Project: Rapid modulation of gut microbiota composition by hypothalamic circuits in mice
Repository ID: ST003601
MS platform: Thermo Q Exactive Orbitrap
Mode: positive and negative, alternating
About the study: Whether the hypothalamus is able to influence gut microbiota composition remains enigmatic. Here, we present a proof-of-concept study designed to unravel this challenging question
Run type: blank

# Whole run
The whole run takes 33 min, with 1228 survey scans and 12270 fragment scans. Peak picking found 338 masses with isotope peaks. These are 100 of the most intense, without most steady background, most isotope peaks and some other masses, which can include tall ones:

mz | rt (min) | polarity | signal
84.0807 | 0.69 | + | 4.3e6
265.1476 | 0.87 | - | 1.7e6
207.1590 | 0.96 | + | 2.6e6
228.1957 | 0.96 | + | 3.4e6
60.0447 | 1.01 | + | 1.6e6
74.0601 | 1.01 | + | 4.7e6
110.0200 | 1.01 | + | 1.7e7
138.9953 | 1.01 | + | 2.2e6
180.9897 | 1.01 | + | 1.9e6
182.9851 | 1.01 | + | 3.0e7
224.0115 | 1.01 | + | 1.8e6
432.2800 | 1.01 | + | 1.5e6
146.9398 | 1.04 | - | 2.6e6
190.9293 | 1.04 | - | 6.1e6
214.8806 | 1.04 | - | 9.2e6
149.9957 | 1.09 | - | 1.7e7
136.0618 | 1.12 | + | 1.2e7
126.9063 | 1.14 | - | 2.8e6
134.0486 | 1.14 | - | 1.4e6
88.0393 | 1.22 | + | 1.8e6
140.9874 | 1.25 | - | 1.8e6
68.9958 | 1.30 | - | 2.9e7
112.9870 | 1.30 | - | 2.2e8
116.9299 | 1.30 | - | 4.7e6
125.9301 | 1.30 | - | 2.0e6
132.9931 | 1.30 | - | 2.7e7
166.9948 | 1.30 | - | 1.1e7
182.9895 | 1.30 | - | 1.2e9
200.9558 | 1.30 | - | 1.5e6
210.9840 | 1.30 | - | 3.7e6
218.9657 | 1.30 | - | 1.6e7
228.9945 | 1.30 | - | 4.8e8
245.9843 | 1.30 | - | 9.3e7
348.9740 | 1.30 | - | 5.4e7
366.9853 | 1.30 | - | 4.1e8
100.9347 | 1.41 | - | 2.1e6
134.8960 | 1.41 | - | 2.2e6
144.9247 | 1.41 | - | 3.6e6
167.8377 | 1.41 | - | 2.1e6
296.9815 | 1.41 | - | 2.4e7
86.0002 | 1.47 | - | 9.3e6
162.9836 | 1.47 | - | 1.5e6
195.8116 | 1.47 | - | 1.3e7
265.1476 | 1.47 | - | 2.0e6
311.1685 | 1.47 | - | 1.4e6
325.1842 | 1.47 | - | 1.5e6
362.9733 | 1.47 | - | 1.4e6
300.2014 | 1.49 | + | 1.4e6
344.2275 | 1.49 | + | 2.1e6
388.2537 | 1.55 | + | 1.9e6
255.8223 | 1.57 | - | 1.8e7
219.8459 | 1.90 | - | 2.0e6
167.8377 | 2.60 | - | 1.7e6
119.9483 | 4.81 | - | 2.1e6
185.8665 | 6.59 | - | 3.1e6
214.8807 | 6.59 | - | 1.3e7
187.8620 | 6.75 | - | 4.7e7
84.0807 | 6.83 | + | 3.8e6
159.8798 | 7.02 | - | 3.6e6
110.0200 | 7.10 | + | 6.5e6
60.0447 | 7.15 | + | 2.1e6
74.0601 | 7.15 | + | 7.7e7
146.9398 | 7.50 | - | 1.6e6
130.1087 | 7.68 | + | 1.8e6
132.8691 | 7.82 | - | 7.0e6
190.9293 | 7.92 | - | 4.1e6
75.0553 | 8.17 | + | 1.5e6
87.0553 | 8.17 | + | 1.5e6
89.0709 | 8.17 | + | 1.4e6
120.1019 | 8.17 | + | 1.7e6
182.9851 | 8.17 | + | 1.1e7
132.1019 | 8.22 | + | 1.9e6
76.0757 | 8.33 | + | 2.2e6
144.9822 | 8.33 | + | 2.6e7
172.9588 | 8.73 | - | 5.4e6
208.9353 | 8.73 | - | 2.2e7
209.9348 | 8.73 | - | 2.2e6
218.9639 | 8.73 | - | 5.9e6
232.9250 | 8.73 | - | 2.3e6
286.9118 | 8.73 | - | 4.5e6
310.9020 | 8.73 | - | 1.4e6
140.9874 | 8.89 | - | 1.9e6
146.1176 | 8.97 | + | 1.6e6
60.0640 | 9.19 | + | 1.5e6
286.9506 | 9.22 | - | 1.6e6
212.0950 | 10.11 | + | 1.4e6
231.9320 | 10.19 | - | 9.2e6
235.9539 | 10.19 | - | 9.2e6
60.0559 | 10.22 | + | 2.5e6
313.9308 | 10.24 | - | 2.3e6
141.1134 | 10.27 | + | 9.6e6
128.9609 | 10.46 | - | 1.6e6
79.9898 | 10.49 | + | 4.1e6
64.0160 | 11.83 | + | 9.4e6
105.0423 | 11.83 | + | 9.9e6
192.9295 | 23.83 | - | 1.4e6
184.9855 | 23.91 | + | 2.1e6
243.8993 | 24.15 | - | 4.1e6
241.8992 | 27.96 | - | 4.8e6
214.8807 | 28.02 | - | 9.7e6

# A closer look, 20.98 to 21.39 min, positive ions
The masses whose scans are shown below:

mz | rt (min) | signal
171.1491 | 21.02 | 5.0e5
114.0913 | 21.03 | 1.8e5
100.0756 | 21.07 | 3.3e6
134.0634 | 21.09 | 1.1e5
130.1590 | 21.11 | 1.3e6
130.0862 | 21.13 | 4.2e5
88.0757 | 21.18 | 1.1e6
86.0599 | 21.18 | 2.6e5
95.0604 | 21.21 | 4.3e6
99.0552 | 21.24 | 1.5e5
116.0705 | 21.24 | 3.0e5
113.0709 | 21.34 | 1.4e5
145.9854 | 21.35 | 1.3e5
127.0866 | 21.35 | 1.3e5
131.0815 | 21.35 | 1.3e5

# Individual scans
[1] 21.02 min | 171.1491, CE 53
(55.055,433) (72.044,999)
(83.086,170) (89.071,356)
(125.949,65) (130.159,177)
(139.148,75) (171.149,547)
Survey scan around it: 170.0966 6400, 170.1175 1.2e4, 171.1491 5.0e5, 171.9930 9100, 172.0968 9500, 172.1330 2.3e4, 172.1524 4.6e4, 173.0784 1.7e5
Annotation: Likely formula C9H18N2O ([M+H]+, ion C9H19N2O+). Estimated probability 0.92.
Peaks:
171.149: C9H19N2O+ (precursor)
89.071: C3H9N2O+ (C6H10 lost)
83.086: C6H11+ (C3H8N2O lost)
72.044: C3H6NO+ (C6H13N lost)
55.055: C4H7+
Possible structures for C9H18N2O [M+H]+ (probability):
3-Cyclohexyl-1,1-dimethylurea, CN(C)C(=O)NC1CCCCC1 (44%)
something else (56%)

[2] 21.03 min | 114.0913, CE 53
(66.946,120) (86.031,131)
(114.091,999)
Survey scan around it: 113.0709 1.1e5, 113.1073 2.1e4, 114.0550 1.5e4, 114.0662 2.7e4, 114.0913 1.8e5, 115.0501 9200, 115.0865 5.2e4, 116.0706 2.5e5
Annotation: Ion formula probably C6H12NO+. This scan alone may not settle the call.

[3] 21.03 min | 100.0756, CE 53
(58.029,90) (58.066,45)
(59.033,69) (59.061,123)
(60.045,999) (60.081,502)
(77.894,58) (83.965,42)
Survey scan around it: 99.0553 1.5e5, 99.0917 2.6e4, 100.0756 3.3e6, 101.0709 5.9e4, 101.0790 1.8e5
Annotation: The ion is C5H10NO+. Estimated probability 1.00.
Peaks:
60.045: C2H6NO+ (C3H4 lost)
58.066: C3H8N+ (C2H2O lost)
58.029: C2H4NO+ (C3H6 lost)

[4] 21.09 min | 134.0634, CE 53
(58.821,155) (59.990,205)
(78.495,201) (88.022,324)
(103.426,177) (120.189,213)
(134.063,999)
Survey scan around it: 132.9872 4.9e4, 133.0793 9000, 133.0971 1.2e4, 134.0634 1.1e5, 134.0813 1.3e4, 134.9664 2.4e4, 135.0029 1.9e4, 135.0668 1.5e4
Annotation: Likely formula C5H11NOS ([M+H]+, ion C5H12NOS+).

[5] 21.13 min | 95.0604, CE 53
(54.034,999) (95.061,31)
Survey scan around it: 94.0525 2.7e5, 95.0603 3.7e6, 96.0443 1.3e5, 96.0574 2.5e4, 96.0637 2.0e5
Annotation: The ion is C5H7N2+. Estimated probability 1.00.
Peaks:
95.061: C5H7N2+ (precursor)
54.034: C3H4N+ (C2H3N lost)

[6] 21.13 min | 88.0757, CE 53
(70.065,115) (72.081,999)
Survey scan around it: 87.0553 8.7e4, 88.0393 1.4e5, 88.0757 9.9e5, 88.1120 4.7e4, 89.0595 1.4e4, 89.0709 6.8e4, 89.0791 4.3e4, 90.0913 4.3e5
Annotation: Likely formula C4H9NO ([M+H]+, ion C4H10NO+).

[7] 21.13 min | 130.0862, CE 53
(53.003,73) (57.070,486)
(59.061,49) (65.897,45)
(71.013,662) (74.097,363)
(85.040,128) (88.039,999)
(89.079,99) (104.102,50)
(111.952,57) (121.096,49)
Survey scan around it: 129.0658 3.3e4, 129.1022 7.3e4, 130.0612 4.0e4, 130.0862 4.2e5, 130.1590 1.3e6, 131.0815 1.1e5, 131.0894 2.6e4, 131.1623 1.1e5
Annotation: Likely formula C6H11NO2 ([M+H]+, ion C6H12NO2+). Estimated probability 0.92.
Peaks:
88.039: C3H6NO2+ (C3H6 lost)
74.097: C4H12N+ (C2O2 lost)
71.013: C3H3O2+ (C3H9N lost)
57.070: C4H9+ (C2H3NO2 lost)
53.003: C3HO+
Possible structures for C6H11NO2 [M+H]+ (probability):
CC(C)NC(=O)C=CO (in silico) (9%)
3-propoxyprop-2-enamide, CCCOC=CC(N)=O (3%)
3-hydroxy-N-propylprop-2-enamide, CCCNC(=O)C=CO (3%)
something else (85%)

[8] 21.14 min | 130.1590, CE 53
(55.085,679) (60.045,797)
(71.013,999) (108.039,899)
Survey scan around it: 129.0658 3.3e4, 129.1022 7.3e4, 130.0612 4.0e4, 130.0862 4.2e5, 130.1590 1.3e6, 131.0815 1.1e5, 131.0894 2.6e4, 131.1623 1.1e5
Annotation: Ion formula probably C8H20N+. Much of the strong signal is not assigned to this ion.

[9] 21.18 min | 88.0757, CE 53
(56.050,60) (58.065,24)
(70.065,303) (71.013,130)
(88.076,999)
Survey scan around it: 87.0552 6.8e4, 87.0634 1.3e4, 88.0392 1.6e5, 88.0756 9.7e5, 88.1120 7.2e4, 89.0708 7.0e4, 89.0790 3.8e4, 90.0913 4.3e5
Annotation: Likely formula C4H9NO ([M+H]+, ion C4H10NO+). Estimated probability 0.96.
Peaks:
88.076: C4H10NO+ (precursor)
70.065: C4H8N+ (H2O lost)
58.065: C3H8N+ (CH2O lost)
56.050: C3H6N+ (CH4O lost)
Possible structures for C4H9NO [M+H]+ (probability):
2-(1-Aziridinyl)ethanol, OCCN1CC1 (29%)
Morpholine, C1COCCN1 (9%)
N-butan-2-ylidenehydroxylamine, CCC(C)=NO (8%)
butanal oxime, CCCC=NO (8%)
something else (46%)

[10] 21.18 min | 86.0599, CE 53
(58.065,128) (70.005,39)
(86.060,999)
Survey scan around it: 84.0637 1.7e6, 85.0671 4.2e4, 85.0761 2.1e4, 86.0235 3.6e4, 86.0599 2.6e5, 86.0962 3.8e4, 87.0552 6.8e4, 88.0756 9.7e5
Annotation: The ion is C4H8NO+. This scan alone may not settle the call. Estimated probability 0.91.
Peaks:
86.060: C4H8NO+ (precursor)
58.065: C3H8N+ (CO lost)
Possible structures for C4H7NO [M+H]+ (probability):
1,3-dimethylaziridin-2-one, CC1C(=O)N1C (28%)
3-ethylaziridin-2-one, CCC1NC1=O (4%)
3,3-dimethylaziridin-2-one, CC1(C)NC1=O (4%)
something else (64%)

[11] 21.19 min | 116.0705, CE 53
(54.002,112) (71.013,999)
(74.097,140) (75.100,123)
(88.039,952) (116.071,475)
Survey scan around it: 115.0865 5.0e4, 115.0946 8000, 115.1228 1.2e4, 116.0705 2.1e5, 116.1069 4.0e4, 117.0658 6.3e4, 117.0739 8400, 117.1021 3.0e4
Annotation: Likely formula C5H9NO2 ([M+H]+, ion C5H10NO2+). Estimated probability 0.90.
Peaks:
116.071: C5H10NO2+ (precursor)
88.039: C3H6NO2+ (C2H4 lost)
71.013: C3H3O2+ (C2H7N lost)
Possible structures for C5H9NO2 [M+H]+ (probability):
3-ethoxyprop-2-enamide, CCOC=CC(N)=O (12%)
something else (88%)

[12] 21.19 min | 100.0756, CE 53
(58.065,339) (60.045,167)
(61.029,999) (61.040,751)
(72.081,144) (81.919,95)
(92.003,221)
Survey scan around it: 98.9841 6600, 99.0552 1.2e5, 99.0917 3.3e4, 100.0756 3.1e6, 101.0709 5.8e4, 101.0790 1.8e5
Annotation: Ion formula probably C5H10NO+. Much of the strong signal is not assigned to this ion.

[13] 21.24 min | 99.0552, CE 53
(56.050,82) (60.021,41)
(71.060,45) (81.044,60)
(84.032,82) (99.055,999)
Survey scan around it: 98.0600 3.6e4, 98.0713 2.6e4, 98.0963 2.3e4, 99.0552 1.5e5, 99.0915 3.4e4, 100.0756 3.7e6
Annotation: Likely formula C4H6N2O ([M+H]+, ion C4H7N2O+). Estimated probability 0.83.
Peaks:
99.055: C4H7N2O+ (precursor)
81.044: C4H5N2+ (H2O lost)
71.060: C3H7N2+ (CO lost)
56.050: C3H6N+ (HNCO lost)
Possible structures (probability):
Pelopuradazole, CC1=NCNC1=O as [M+H]+ (11%)
3-methyl-1,4-dihydropyrazol-5-one, CC1=NNC(=O)C1 as [M+H]+ (6%)
NC1CCN(O)C1=O as [M+H-H2O]+ (4%)
something else (79%)

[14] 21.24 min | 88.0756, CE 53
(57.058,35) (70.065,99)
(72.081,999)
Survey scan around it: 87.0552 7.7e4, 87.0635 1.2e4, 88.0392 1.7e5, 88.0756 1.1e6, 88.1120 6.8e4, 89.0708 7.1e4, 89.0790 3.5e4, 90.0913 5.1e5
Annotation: The ion is C4H10NO+.

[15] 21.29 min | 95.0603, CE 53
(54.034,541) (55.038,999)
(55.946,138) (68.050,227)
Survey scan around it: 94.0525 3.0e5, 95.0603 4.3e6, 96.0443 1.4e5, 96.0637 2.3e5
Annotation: The ion is C5H7N2+. Much of the strong signal is not assigned to this ion.

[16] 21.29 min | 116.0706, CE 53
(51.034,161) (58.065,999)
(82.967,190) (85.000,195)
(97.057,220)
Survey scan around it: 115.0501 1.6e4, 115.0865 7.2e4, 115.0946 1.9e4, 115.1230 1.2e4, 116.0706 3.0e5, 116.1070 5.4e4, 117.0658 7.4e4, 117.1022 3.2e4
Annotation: Likely formula C5H9NO2 ([M+H]+, ion C5H10NO2+). Estimated probability 0.73.
Peaks:
58.065: C3H8N+ (C2H2O2 lost)

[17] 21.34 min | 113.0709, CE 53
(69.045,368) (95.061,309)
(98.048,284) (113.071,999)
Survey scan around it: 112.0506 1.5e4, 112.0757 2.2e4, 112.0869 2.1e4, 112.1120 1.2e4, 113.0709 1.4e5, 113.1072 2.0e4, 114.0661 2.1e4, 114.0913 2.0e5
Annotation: The ion is C5H9N2O+. Estimated probability 0.99.
Peaks:
113.071: C5H9N2O+ (precursor)
95.061: C5H7N2+ (H2O lost)
69.045: C3H5N2+ (C2H4O lost)

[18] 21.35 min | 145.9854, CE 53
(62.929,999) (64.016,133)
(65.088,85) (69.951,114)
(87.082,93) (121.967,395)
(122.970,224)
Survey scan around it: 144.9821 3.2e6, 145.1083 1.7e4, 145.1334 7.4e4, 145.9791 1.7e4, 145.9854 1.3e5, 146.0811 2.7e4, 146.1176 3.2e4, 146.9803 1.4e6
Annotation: Reads as inorganic or metal-containing ion. Estimated probability 0.80.

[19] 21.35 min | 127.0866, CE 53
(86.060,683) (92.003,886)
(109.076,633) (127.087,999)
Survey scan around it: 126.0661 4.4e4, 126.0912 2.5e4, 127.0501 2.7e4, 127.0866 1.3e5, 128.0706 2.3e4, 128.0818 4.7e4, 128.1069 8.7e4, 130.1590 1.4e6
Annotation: The ion is C6H11N2O+. Estimated probability 0.99.
Peaks:
127.087: C6H11N2O+ (precursor)
109.076: C6H9N2+ (H2O lost)
86.060: C4H8NO+ (C2H3N lost)

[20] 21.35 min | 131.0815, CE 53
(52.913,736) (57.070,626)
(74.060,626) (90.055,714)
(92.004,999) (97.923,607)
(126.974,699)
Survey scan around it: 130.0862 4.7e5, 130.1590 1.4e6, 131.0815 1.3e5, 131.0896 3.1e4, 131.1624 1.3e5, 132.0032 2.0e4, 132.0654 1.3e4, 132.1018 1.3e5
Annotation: The ion is C5H11N2O2+. Another ion of the same compound would help confirm this. The spectrum may be mixed.

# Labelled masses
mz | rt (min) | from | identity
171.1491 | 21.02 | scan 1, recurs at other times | probably C9H18N2O [M+H]+ (perhaps background, or a peak's tail)
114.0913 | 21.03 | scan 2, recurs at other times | tentatively C6H12NO+ (perhaps background, or a peak's tail)
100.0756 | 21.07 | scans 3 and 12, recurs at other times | C5H10NO+ (perhaps background, or a peak's tail)
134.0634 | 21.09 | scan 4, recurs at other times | probably C5H11NOS [M+H]+ (perhaps background, or a peak's tail)
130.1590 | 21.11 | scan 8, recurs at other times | tentatively C8H20N+ (the spectrum may be mixed) (perhaps background, or a peak's tail)
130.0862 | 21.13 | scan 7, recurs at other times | probably C6H11NO2 [M+H]+ (perhaps background, or a peak's tail)
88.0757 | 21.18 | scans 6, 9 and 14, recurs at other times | probably C4H9NO [M+H]+ (perhaps background, or a peak's tail)
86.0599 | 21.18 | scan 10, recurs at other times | probably C4H8NO+ (perhaps background, or a peak's tail)
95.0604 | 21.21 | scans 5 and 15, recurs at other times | C5H7N2+ (perhaps background, or a peak's tail)
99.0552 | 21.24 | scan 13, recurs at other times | probably C4H6N2O [M+H]+ (perhaps background, or a peak's tail)
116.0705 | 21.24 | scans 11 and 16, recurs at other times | probably C5H9NO2 [M+H]+ (perhaps background, or a peak's tail)
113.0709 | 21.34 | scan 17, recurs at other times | C5H9N2O+ (perhaps background, or a peak's tail)
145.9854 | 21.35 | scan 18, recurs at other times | probably an inorganic or metal-containing ion (perhaps background, or a peak's tail)
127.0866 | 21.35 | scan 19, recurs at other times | C6H11N2O+ (perhaps background, or a peak's tail)
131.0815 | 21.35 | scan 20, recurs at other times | probably C5H11N2O2+ (the spectrum may be mixed) (perhaps background, or a peak's tail)